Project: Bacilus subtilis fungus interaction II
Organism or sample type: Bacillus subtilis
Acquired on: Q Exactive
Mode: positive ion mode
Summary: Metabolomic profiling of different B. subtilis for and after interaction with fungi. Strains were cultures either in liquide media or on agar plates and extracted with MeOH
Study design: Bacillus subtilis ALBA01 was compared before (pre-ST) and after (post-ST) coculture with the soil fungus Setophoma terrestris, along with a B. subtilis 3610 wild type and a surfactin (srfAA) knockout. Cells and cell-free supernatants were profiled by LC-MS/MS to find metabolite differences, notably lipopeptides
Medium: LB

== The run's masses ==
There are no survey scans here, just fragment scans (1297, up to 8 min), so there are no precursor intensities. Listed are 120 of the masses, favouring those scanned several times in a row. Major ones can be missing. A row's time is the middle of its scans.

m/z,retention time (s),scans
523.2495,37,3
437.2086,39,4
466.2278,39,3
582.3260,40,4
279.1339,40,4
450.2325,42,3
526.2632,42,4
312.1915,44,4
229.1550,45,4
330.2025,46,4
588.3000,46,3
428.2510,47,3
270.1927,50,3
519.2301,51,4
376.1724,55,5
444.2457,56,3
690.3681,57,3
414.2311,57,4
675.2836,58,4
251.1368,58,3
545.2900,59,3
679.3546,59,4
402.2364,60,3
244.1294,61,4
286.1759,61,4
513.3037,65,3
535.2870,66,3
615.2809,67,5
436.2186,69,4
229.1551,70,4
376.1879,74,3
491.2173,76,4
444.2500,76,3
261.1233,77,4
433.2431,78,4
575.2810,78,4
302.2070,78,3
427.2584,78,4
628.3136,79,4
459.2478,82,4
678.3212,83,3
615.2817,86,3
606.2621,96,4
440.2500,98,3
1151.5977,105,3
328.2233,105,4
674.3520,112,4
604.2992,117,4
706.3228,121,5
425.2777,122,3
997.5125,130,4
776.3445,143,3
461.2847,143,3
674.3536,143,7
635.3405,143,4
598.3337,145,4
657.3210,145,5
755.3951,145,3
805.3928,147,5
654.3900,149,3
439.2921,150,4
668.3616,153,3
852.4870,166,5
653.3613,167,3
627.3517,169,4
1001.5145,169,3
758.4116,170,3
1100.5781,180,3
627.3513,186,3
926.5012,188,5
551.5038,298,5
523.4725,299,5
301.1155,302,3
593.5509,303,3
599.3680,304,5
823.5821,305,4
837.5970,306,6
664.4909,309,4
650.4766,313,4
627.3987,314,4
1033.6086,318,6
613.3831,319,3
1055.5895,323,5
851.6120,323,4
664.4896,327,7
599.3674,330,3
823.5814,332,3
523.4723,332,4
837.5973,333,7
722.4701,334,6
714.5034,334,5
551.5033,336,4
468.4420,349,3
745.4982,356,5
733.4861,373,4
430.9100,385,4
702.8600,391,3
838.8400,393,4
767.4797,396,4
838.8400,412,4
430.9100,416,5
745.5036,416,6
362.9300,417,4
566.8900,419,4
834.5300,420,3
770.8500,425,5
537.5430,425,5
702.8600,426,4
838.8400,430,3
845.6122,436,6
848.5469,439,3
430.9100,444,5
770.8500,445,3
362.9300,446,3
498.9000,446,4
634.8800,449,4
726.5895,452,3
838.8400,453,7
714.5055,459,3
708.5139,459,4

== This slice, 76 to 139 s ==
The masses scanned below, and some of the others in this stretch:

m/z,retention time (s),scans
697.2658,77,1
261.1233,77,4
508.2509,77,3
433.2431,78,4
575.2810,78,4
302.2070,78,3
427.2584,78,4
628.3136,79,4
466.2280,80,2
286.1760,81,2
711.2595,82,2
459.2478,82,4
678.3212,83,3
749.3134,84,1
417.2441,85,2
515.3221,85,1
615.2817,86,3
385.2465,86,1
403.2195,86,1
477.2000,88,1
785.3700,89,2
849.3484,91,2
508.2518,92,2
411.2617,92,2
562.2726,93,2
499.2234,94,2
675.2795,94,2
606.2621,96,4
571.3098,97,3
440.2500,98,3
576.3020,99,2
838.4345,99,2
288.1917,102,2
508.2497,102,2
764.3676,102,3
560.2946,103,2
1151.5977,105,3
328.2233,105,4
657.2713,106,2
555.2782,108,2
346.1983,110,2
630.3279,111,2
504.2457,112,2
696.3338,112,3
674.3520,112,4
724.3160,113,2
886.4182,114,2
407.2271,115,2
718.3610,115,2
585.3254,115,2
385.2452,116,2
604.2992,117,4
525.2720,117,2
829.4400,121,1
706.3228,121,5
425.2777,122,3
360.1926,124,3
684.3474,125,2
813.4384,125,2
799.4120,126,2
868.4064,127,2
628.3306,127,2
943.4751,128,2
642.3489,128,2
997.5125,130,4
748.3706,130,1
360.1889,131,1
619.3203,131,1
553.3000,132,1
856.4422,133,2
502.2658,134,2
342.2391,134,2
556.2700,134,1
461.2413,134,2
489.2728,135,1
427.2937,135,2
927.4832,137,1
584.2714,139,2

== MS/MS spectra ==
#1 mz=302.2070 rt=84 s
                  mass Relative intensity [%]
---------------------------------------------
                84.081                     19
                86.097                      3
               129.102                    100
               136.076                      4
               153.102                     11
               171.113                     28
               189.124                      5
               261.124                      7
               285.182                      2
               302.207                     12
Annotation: Likely formula C14H27N3O4 ([M+H]+, ion C14H28N3O4+). Class: Carboxylic acids and derivatives.
Candidates for C14H27N3O4 [M+H]+, with the chance of each:
- CC(=O)NC(CCCCN)C(=O)NC(CC(C)C)C(=O)O (in silico): 0.08
- CCC(C)C(NC(=O)C(CCCCN)NC(C)=O)C(=O)O (in silico): 0.03
- not listed: 0.89
Annotated peaks:
- m/z 84.081 C5H10N+
- m/z 129.102 C6H13N2O+ (loss of C8H15NO3)
- m/z 136.076 C8H10NO+
- m/z 153.102 C8H13N2O+ (loss of C6H15NO3)
- m/z 171.113 C8H15N2O2+ (loss of C6H13NO2)
- m/z 189.124 C8H17N2O3+ (loss of C6H11NO)
- m/z 302.207 C14H28N3O4+ (precursor)

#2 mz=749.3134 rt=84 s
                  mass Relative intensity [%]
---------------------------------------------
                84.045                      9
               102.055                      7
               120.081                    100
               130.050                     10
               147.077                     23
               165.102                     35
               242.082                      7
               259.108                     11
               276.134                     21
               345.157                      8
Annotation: Ion formula probably C32H45N8O13+.
Annotated peaks:
- m/z 84.045 C4H6NO+
- m/z 102.055 C4H8NO2+
- m/z 120.081 C8H10N+
- m/z 130.050 C5H8NO3+
- m/z 147.077 C5H11N2O3+
- m/z 165.102 C9H13N2O+
- m/z 242.082 C14H12NO3+
- m/z 259.108 C14H15N2O3+
- m/z 276.134 C14H18N3O3+

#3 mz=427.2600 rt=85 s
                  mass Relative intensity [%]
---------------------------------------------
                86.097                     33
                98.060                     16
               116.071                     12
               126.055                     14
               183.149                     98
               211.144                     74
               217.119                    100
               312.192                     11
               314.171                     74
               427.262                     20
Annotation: Fragments with one fitting formula: 116.071 C5H10NO2+, 86.097 C5H12N+.

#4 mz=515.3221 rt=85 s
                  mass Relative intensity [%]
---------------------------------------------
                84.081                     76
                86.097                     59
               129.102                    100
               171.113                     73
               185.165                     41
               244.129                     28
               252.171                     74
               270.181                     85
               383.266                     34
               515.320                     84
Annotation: Fragments with one fitting formula: 86.097 C5H12N+, 84.081 C5H10N+. Ranked ion formulas (unconfirmed): C28H43N4O5+ 0.21.

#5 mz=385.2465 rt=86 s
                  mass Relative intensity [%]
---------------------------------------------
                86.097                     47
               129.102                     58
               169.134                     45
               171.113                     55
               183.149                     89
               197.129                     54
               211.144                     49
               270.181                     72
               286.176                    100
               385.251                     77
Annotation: Fragments with one fitting formula: 86.097 C5H12N+.

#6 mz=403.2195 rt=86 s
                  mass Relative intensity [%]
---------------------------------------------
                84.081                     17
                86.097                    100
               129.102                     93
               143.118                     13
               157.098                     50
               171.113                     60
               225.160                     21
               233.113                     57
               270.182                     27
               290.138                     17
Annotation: Ion formula probably C17H31N4O7+. This spectrum alone may not be enough to confirm it.
Annotated peaks:
- m/z 84.081 C5H10N+
- m/z 86.097 C5H12N+
- m/z 129.102 C6H13N2O+
- m/z 143.118 C7H15N2O+
- m/z 157.098 C7H13N2O2+
- m/z 171.113 C8H15N2O2+
- m/z 225.160 C12H21N2O2+ (loss of C5H10N2O5)
- m/z 233.113 C9H17N2O5+ (loss of C8H14N2O2)
- m/z 270.182 C13H24N3O3+ (loss of C4H7NO4)
- m/z 290.138 C16H20NO4+

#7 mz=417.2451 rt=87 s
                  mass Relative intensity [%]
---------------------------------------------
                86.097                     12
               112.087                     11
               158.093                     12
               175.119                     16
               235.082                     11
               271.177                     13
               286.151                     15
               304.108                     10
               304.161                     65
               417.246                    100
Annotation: Fragments with one fitting formula: 86.097 C5H12N+.

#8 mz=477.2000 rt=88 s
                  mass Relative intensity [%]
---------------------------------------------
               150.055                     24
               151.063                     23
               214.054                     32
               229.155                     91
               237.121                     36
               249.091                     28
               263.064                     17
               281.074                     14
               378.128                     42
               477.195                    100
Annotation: Likely formula C20H30N4O8 ([M+Na]+, ion C20H30N4NaO8+). A better scan would help confirm this.
Candidates for C20H30N4O8 [M+Na]+, with the chance of each:
- CC(C)C(NC(=O)C1CCCN1C(=O)C(CCC(=O)O)NC(=O)C1CCC(=O)N1)C(=O)O (in silico): 0.15
- not listed: 0.85
Annotated peaks:
- m/z 150.055 C8H8NO2+
- m/z 151.063 C8H9NO2+•
- m/z 237.121 C10H18N2NaO3+
- m/z 477.195 C20H30N4NaO8+ (precursor)

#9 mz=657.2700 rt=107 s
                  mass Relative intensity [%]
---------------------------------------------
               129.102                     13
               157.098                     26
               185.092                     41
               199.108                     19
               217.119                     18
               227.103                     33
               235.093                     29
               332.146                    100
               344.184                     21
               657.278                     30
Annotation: Likely formula C27H40N6O13 ([M+H]+, ion C27H41N6O13+). A better scan would help confirm this.
Candidates for C27H40N6O13 [M+H]+, with the chance of each:
- CC(C)C(NC(=O)C(CC(=O)O)NC(=O)C1CCC(=O)N1)C(=O)N1CCCC1C(=O)NC(CO)C(=O)NC(CCC(=O)O)C(=O)O (in silico): 0.18
- not listed: 0.82
Annotated peaks:
- m/z 129.102 C6H13N2O+
- m/z 157.098 C7H13N2O2+
- m/z 185.092 C8H13N2O3+
- m/z 199.108 C9H15N2O3+
- m/z 227.103 C10H15N2O4+
- m/z 657.278 C27H41N6O13+ (precursor)

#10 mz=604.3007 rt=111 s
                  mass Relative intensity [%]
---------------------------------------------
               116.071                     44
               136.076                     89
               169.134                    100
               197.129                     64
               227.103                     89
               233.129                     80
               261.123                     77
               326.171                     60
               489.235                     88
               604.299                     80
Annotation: [M+H]+ of C29H41N5O9; probably beta-casochemotide-1, CC(C)C(NC(=O)C1CCCN1C(=O)C(N)Cc1ccc(O)cc1)C(=O)NC(CCC(=O)O)C(=O)N1CCCC1C(=O)O or a near isomer.
Annotated peaks:
- m/z 116.071 C5H10NO2+
- m/z 136.076 C8H10NO+
- m/z 169.134 C9H17N2O+
- m/z 197.129 C10H17N2O2+
- m/z 227.103 C10H15N2O4+
- m/z 233.129 C13H17N2O2+
- m/z 261.123 C14H17N2O3+
- m/z 326.171 C15H24N3O5+
- m/z 489.235 C24H33N4O7+ (loss of C5H9NO2)
- m/z 604.299 C29H42N5O9+ (precursor)

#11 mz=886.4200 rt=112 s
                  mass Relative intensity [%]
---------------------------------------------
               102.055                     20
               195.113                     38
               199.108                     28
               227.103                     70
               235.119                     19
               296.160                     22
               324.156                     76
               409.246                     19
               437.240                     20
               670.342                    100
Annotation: Fragments with one fitting formula: 102.055 C4H8NO2+.

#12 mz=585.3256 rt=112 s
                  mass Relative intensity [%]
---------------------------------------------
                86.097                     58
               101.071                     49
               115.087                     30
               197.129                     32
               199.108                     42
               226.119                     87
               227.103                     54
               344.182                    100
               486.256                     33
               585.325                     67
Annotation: Likely formula C26H44N6O9 ([M+H]+, ion C26H45N6O9+). Class: Carboxylic acids and derivatives.
Candidates for C26H44N6O9 [M+H]+, with the chance of each:
- CC(C)CC(N)C(=O)NC(CCC(N)=O)C(=O)N1CCCC1C(=O)NC(CCC(=O)O)C(=O)NC(C(=O)O)C(C)C (in silico): 0.11
- CCC(C)C(N)C(=O)NC(CCC(N)=O)C(=O)N1CCCC1C(=O)NC(CCC(=O)O)C(=O)NC(C(=O)O)C(C)C (in silico): 0.07
- not listed: 0.82
Annotated peaks:
- m/z 86.097 C5H12N+
- m/z 101.071 C4H9N2O+
- m/z 115.087 C5H11N2O+
- m/z 197.129 C10H17N2O2+
- m/z 199.108 C9H15N2O3+
- m/z 226.119 C10H16N3O3+
- m/z 344.182 C15H26N3O6+
- m/z 486.256 C21H36N5O8+ (loss of C5H9NO)
- m/z 585.325 C26H45N6O9+ (precursor)

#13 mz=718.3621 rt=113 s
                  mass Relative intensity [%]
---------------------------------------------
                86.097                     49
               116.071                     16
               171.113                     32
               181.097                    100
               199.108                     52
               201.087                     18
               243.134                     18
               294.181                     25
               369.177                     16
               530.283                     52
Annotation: Likely formula C30H51N7O13 ([M+H]+, ion C30H52N7O13+).
Annotated peaks:
- m/z 86.097 C5H12N+
- m/z 116.071 C5H10NO2+
- m/z 171.113 C8H15N2O2+
- m/z 181.097 C9H13N2O2+
- m/z 199.108 C9H15N2O3+
- m/z 201.087 C8H13N2O4+
- m/z 294.181 C15H24N3O3+

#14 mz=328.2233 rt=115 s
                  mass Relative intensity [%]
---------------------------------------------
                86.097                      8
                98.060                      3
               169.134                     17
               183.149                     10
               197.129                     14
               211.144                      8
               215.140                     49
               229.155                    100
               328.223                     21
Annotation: Likely formula C16H29N3O4 ([M+H]+, ion C16H30N3O4+).
Candidates for C16H29N3O4 [M+H]+, with the chance of each:
- Ile-Pro-Val, CCC(C)C(N)C(=O)N1CCCC1C(=O)NC(C(=O)O)C(C)C: 0.28
- Leu-Pro-Val, CC(C)CC(N)C(=O)N1CCCC1C(=O)NC(C(=O)O)C(C)C: 0.14
- Diprotin B, CC(C)CC(NC(=O)C1CCCN1C(=O)C(N)C(C)C)C(=O)O: 0.08
- CCC(C)C(NC(=O)C1CCCN1C(=O)C(N)C(C)C)C(=O)O: 0.06
- not listed: 0.44
Annotated peaks:
- m/z 86.097 C5H12N+
- m/z 169.134 C9H17N2O+ (loss of C7H13NO3)
- m/z 183.149 C10H19N2O+ (loss of C6H11NO3)
- m/z 197.129 C10H17N2O2+ (loss of C6H13NO2)
- m/z 211.144 C11H19N2O2+ (loss of C5H11NO2)
- m/z 215.140 C10H19N2O3+ (loss of C6H11NO)
- m/z 229.155 C11H21N2O3+ (loss of C5H9NO)
- m/z 328.223 C16H30N3O4+ (precursor)

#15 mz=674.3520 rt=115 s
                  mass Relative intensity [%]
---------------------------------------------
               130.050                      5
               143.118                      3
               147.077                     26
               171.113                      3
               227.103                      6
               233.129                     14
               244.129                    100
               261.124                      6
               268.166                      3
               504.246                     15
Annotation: Tentatively CC(N)C(=O)NC(C(=O)N1CCCC1C(=O)NC(Cc1ccc(O)cc1)C(=O)N1CCCC1C(=O)NC(CCC(N)=O)C(=O)O)C(C)C or a related isomer (C32H47N7O9, [M+H]+).
Annotated peaks:
- m/z 130.050 C5H8NO3+
- m/z 147.077 C5H11N2O3+
- m/z 233.129 C13H17N2O2+
- m/z 261.124 C14H17N2O3+
- m/z 504.246 C24H34N5O7+ (loss of C8H14N2O2)

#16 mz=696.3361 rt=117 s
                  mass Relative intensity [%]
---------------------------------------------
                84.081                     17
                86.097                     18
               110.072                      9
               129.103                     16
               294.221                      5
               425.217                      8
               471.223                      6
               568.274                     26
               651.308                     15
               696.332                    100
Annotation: Comes out with scan 15, and together they fit one molecule, C32H47N7O9, as [M+H]+ there and [M+Na]+ here. The ion is then C32H47N7NaO9+.
Candidates for C32H47N7O9 [M+Na]+, with the chance of each:
- CC(N)C(=O)NC(C(=O)N1CCCC1C(=O)NC(Cc1ccc(O)cc1)C(=O)N1CCCC1C(=O)NC(CCC(N)=O)C(=O)O)C(C)C: 0.31
- CC(=O)NCCCCC(N)C(=O)N1CCCC1C(=O)NC(Cc1ccc(O)cc1)C(=O)N1CCCC1C(=O)NC(CCC(N)=O)C(=O)O (in silico): 0.04
- not listed: 0.65
Annotated peaks:
- m/z 84.081 C5H10N+
- m/z 86.097 C5H12N+
- m/z 110.072 C5H8N3+
- m/z 129.103 C6H13N2O+
- m/z 651.308 C31H44N6NaO8+ (loss of CH3NO)
- m/z 696.332 C32H47N7NaO9+ (precursor)

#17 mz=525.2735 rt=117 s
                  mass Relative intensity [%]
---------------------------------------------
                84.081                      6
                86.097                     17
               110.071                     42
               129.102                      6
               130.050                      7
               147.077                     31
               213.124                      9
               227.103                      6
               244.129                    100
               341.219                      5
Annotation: Fragments with one fitting formula: 130.050 C5H8NO3+, 86.097 C5H12N+, 84.081 C5H10N+.

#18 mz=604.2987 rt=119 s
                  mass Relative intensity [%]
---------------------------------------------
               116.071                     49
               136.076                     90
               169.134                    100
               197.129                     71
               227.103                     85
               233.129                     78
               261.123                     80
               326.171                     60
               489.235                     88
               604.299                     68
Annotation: [M+H]+ of C29H41N5O9; probably beta-casochemotide-1, CC(C)C(NC(=O)C1CCCN1C(=O)C(N)Cc1ccc(O)cc1)C(=O)NC(CCC(=O)O)C(=O)N1CCCC1C(=O)O or a near isomer. Class: Polypeptides.
Annotated peaks:
- m/z 116.071 C5H10NO2+
- m/z 136.076 C8H10NO+
- m/z 169.134 C9H17N2O+
- m/z 197.129 C10H17N2O2+
- m/z 227.103 C10H15N2O4+
- m/z 233.129 C13H17N2O2+
- m/z 261.123 C14H17N2O3+
- m/z 326.171 C15H24N3O5+
- m/z 489.235 C24H33N4O7+ (loss of C5H9NO2)
- m/z 604.299 C29H42N5O9+ (precursor)

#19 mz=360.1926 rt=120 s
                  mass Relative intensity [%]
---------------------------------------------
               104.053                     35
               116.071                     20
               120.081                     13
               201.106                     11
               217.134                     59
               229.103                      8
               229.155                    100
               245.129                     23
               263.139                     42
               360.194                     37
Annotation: Tentatively Met-Pro-Ile, CCC(C)C(NC(=O)C1CCCN1C(=O)C(N)CCSC)C(=O)O or a related isomer (C16H29N3O4S, [M+H]+).
Candidates for C16H29N3O4S [M+H]+, with the chance of each:
- Met-Pro-Ile, CCC(C)C(NC(=O)C1CCCN1C(=O)C(N)CCSC)C(=O)O: 0.14
- Met-Pro-Leu, CSCCC(N)C(=O)N1CCCC1C(=O)NC(CC(C)C)C(=O)O: 0.14
- not listed: 0.72
Annotated peaks:
- m/z 104.053 C4H10NS+
- m/z 116.071 C5H10NO2+
- m/z 120.081 C8H10N+
- m/z 201.106 C9H17N2OS+ (loss of C7H13NO3)
- m/z 217.134 C13H17N2O+
- m/z 229.155 C11H21N2O3+ (loss of C5H9NOS)
- m/z 245.129 C14H17N2O2+
- m/z 263.139 C14H19N2O3+
- m/z 360.194 C16H30N3O4S+ (precursor)

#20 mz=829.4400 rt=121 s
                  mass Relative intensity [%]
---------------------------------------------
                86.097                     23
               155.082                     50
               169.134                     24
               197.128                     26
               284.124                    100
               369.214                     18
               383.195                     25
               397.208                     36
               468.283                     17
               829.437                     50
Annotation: Fragments with one fitting formula: 86.097 C5H12N+.

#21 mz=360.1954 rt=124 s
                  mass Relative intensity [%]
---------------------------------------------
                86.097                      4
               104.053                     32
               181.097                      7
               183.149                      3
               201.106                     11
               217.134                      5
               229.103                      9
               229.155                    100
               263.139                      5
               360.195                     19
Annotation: Likely formula C16H29N3O4S ([M+H]+, ion C16H30N3O4S+).
Candidates for C16H29N3O4S [M+H]+, with the chance of each:
- Met-Pro-Ile, CCC(C)C(NC(=O)C1CCCN1C(=O)C(N)CCSC)C(=O)O: 0.14
- Met-Pro-Leu, CSCCC(N)C(=O)N1CCCC1C(=O)NC(CC(C)C)C(=O)O: 0.14
- not listed: 0.72
Annotated peaks:
- m/z 104.053 C4H10NS+
- m/z 181.097 C9H13N2O2+ (loss of C7H17NO2S)
- m/z 201.106 C9H17N2OS+ (loss of C7H13NO3)
- m/z 217.134 C13H17N2O+
- m/z 229.155 C11H21N2O3+ (loss of C5H9NOS)
- m/z 263.139 C14H19N2O3+
- m/z 360.195 C16H30N3O4S+ (precursor)

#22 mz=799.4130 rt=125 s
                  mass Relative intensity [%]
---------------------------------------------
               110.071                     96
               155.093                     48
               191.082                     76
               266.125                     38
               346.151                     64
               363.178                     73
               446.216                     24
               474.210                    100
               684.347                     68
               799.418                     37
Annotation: Unassigned.

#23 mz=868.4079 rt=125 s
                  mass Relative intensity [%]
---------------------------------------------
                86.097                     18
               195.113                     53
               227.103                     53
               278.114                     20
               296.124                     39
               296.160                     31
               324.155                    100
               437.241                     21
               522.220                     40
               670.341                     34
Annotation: Likely formula C37H57N9O15 ([M+H]+, ion C37H58N9O15+).
Annotated peaks:
- m/z 86.097 C5H12N+
- m/z 195.113 C10H15N2O2+

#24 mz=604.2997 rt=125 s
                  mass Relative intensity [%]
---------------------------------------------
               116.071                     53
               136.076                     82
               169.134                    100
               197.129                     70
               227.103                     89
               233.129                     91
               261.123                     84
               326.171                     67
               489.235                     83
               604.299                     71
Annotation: [M+H]+ of C29H41N5O9; probably beta-casochemotide-1, CC(C)C(NC(=O)C1CCCN1C(=O)C(N)Cc1ccc(O)cc1)C(=O)NC(CCC(=O)O)C(=O)N1CCCC1C(=O)O or a near isomer. Class: Polypeptides.
Annotated peaks:
- m/z 116.071 C5H10NO2+
- m/z 136.076 C8H10NO+
- m/z 169.134 C9H17N2O+
- m/z 197.129 C10H17N2O2+
- m/z 227.103 C10H15N2O4+
- m/z 233.129 C13H17N2O2+
- m/z 261.123 C14H17N2O3+
- m/z 326.171 C15H24N3O5+
- m/z 489.235 C24H33N4O7+ (loss of C5H9NO2)
- m/z 604.299 C29H42N5O9+ (precursor)

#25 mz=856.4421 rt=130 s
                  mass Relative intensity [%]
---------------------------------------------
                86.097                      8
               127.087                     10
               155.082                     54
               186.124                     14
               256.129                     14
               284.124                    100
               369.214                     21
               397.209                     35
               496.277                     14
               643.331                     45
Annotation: Likely formula C37H61N9O14 ([M+H]+, ion C37H62N9O14+). Class: Carboxylic acids and derivatives.
Annotated peaks:
- m/z 86.097 C5H12N+
- m/z 127.087 C6H11N2O+
- m/z 155.082 C7H11N2O2+
- m/z 186.124 C8H16N3O2+

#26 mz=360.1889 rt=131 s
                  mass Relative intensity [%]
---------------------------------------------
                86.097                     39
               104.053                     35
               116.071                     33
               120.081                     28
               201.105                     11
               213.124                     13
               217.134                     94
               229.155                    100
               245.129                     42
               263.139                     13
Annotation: [M+H]+ of C19H25N3O4; probably Pro-Phe-Pro, O=C(NC(Cc1ccccc1)C(=O)N1CCCC1C(=O)O)C1CCCN1 or a near isomer.
Annotated peaks:
- m/z 86.097 C5H12N+
- m/z 116.071 C5H10NO2+
- m/z 120.081 C8H10N+
- m/z 213.124 C10H17N2O3+ (loss of C9H9NO)
- m/z 217.134 C13H17N2O+ (loss of C6H9NO3)
- m/z 229.155 C11H21N2O3+ (loss of C8H5NO)
- m/z 245.129 C14H17N2O2+ (loss of C5H9NO2)
- m/z 263.139 C14H19N2O3+ (loss of C5H7NO)

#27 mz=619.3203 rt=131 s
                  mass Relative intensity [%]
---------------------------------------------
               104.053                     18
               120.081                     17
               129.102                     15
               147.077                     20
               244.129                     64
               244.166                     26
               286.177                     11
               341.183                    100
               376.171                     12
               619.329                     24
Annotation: Fragments with one fitting formula: 120.081 C8H10N+.

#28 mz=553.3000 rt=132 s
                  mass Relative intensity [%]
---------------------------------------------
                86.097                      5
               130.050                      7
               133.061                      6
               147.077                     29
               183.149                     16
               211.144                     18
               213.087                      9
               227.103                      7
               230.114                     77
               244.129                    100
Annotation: Likely formula C25H40N6O8 ([M+H]+, ion C25H41N6O8+). Another ion of the same compound would help confirm this.
Annotated peaks:
- m/z 86.097 C5H12N+
- m/z 130.050 C5H8NO3+
- m/z 133.061 C4H9N2O3+
- m/z 147.077 C5H11N2O3+
- m/z 183.149 C10H19N2O+
- m/z 211.144 C11H19N2O2+
- m/z 230.114 C9H16N3O4+
- m/z 244.129 C10H18N3O4+

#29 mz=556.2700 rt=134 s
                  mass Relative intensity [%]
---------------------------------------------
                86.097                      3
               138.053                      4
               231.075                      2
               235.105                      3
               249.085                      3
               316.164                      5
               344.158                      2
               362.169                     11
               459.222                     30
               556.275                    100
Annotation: Ion formula probably C26H39N5NaO7+.
Annotated peaks:
- m/z 86.097 C5H12N+
- m/z 138.053 C5H9NNaO2+
- m/z 249.085 C10H14N2NaO4+
- m/z 556.275 C26H39N5NaO7+ (precursor)

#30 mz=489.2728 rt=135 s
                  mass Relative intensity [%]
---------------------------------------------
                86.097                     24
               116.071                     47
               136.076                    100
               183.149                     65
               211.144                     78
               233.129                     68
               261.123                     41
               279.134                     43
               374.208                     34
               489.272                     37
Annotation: Tentatively CC(C)CC(N)C(=O)N1CCCC1C(=O)NC(Cc1ccc(O)cc1)C(=O)N1CCCC1C(=O)O or a related isomer (C25H36N4O6, [M+H]+). Class: Polypeptides.
Candidates for C25H36N4O6 [M+H]+, with the chance of each:
- CC(C)CC(N)C(=O)N1CCCC1C(=O)NC(Cc1ccc(O)cc1)C(=O)N1CCCC1C(=O)O: 0.34
- CCC(C)C(N)C(=O)N1CCCC1C(=O)NC(Cc1ccc(O)cc1)C(=O)N1CCCC1C(=O)O (in silico): 0.06
- not listed: 0.60
Annotated peaks:
- m/z 86.097 C5H12N+
- m/z 116.071 C5H10NO2+
- m/z 136.076 C8H10NO+
- m/z 183.149 C10H19N2O+
- m/z 211.144 C11H19N2O2+
- m/z 233.129 C13H17N2O2+
- m/z 261.123 C14H17N2O3+
- m/z 279.134 C14H19N2O4+
- m/z 374.208 C20H28N3O4+ (loss of C5H9NO2)
- m/z 489.272 C25H37N4O6+ (precursor)

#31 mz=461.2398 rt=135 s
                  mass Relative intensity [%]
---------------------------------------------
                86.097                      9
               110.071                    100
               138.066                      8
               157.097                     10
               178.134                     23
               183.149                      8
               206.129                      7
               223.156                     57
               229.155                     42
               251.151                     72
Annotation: Likely formula C20H36N4O6S ([M+H]+, ion C20H37N4O6S+). Class: Carboxylic acids and derivatives. A better scan would help confirm this.
Candidates for C20H36N4O6S [M+H]+, with the chance of each:
- CCC(C)C(NC(=O)C1CCCN1C(=O)C(CCSC)NC(=O)C(N)C(C)O)C(=O)O (in silico): 0.10
- CSCCC(NC(=O)C(N)C(C)O)C(=O)N1CCCC1C(=O)NC(CC(C)C)C(=O)O (in silico): 0.05
- not listed: 0.85
Annotated peaks:
- m/z 86.097 C5H12N+
- m/z 110.071 C5H8N3+
- m/z 138.066 C6H8N3O+
- m/z 157.097 C7H13N2O2+
- m/z 178.134 C10H16N3+
- m/z 183.149 C10H19N2O+
- m/z 206.129 C11H16N3O+
- m/z 229.155 C11H21N2O3+

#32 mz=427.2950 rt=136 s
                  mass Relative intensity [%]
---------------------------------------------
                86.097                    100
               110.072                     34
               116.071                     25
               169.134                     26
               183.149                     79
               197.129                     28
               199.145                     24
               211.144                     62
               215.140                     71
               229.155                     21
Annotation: Likely formula C21H38N4O5 ([M+H]+, ion C21H39N4O5+). Class: Polypeptides. A better scan would help confirm this.
Candidates for C21H38N4O5 [M+H]+, with the chance of each:
- CC(C)CC(NC(=O)C(N)C(C)C)C(=O)N1CCCC1C(=O)NC(C(=O)O)C(C)C: 0.26
- CCC(C)C(NC(=O)C(N)C(C)C)C(=O)N1CCCC1C(=O)NC(C(=O)O)C(C)C (in silico): 0.05
- CC(C)CC(N)C(=O)NC(C(=O)N1CCCC1C(=O)NC(C(=O)O)C(C)C)C(C)C (in silico): 0.03
- not listed: 0.66
Annotated peaks:
- m/z 86.097 C5H12N+
- m/z 110.072 C5H8N3+
- m/z 116.071 C5H10NO2+
- m/z 169.134 C9H17N2O+
- m/z 183.149 C10H19N2O+
- m/z 197.129 C10H17N2O2+
- m/z 199.145 C10H19N2O2+
- m/z 211.144 C11H19N2O2+
- m/z 215.140 C10H19N2O3+
- m/z 229.155 C11H21N2O3+ (loss of C10H18N2O2)

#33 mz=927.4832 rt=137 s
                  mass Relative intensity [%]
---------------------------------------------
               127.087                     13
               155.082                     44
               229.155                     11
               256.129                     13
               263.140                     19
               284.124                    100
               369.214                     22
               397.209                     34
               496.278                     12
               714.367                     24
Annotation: Ion formula probably C40H67N10O15+.
Annotated peaks:
- m/z 127.087 C6H11N2O+
- m/z 155.082 C7H11N2O2+
- m/z 229.155 C11H21N2O3+
- m/z 263.140 C14H19N2O3+

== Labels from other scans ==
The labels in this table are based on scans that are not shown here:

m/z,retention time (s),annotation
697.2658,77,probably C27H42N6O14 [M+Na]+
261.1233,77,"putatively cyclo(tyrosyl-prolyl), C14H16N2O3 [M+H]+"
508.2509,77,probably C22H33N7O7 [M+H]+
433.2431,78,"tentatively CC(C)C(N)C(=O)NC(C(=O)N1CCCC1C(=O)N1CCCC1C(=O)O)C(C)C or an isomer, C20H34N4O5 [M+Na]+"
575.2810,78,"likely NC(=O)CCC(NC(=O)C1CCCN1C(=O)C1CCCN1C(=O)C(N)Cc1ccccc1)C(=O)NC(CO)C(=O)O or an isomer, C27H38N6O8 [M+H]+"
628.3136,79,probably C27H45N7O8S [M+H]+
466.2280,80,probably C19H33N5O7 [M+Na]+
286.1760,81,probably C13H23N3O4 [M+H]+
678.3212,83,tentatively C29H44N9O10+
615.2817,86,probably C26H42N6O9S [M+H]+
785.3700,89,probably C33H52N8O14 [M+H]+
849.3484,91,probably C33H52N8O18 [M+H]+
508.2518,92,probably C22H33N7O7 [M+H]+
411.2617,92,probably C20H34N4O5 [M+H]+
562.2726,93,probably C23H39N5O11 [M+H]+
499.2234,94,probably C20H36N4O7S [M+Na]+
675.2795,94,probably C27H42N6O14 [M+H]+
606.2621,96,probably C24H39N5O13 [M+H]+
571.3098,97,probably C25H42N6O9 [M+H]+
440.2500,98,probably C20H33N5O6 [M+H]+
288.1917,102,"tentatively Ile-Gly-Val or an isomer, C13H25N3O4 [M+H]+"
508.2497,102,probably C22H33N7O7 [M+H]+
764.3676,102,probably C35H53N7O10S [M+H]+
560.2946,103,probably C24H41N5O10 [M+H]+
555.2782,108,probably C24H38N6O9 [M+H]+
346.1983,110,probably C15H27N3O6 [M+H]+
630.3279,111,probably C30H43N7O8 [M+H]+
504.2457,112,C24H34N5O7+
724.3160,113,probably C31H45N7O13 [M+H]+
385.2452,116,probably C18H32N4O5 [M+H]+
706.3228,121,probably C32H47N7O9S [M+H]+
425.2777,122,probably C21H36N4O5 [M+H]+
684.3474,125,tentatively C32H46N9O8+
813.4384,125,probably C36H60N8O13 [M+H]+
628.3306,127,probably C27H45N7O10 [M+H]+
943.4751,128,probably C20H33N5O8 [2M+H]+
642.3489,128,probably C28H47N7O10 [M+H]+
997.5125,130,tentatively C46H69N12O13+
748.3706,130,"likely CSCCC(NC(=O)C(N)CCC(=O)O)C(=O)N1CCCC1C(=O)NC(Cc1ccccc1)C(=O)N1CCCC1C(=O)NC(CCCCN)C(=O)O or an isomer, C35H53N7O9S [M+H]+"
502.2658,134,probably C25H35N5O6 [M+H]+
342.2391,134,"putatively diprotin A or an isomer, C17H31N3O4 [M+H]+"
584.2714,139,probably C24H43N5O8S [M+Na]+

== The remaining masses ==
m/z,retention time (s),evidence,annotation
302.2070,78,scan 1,probably C14H27N3O4 [M+H]+
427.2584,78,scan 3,unassigned
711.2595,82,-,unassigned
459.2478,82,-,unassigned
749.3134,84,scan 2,tentatively C32H45N8O13+
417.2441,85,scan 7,unassigned
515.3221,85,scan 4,unassigned
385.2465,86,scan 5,unassigned
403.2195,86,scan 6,tentatively C17H31N4O7+
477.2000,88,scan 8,probably C20H30N4O8 [M+Na]+
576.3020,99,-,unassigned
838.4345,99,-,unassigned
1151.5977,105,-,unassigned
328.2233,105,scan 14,probably C16H29N3O4 [M+H]+
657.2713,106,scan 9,probably C27H40N6O13 [M+H]+
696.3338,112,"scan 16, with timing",probably [M+Na]+ of the molecule that gives 674.3520 (C32H47N7O9)
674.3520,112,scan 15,"tentatively CC(N)C(=O)NC(C(=O)N1CCCC1C(=O)NC(Cc1ccc(O)cc1)C(=O)N1CCCC1C(=O)NC(CCC(N)=O)C(=O)O)C(C)C or an isomer, C32H47N7O9 [M+H]+"
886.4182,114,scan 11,unassigned
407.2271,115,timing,probably [M+Na]+ of the molecule that gives 385.2452 (C18H32N4O5)
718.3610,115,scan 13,probably C30H51N7O13 [M+H]+
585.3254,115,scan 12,probably C26H44N6O9 [M+H]+
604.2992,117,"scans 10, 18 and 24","likely beta-casochemotide-1 or an isomer, C29H41N5O9 [M+H]+"
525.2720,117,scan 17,unassigned
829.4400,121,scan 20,unassigned
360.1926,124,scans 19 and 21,"tentatively Met-Pro-Ile or an isomer, C16H29N3O4S [M+H]+"
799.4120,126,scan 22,unassigned
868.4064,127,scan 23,probably C37H57N9O15 [M+H]+
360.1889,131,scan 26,"likely Pro-Phe-Pro or an isomer, C19H25N3O4 [M+H]+"
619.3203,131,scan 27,unassigned
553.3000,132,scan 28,probably C25H40N6O8 [M+H]+
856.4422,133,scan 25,probably C37H61N9O14 [M+H]+
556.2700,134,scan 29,tentatively C26H39N5NaO7+
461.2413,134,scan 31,probably C20H36N4O6S [M+H]+
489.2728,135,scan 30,"tentatively CC(C)CC(N)C(=O)N1CCCC1C(=O)NC(Cc1ccc(O)cc1)C(=O)N1CCCC1C(=O)O or an isomer, C25H36N4O6 [M+H]+"
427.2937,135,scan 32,probably C21H38N4O5 [M+H]+
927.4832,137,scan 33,tentatively C40H67N10O15+

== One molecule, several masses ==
- At 112 s, 2 masses probably come from one molecule, tentatively CC(N)C(=O)NC(C(=O)N1CCCC1C(=O)NC(Cc1ccc(O)cc1)C(=O)N1CCCC1C(=O)NC(CCC(N)=O)C(=O)O)C(C)C or an isomer (C32H47N7O9): 674.3520 [M+H]+ and 696.3338 [M+Na]+.
- At 116 s, 2 masses probably come from one molecule, C18H32N4O5: 385.2452 [M+H]+ and 407.2271 [M+Na]+.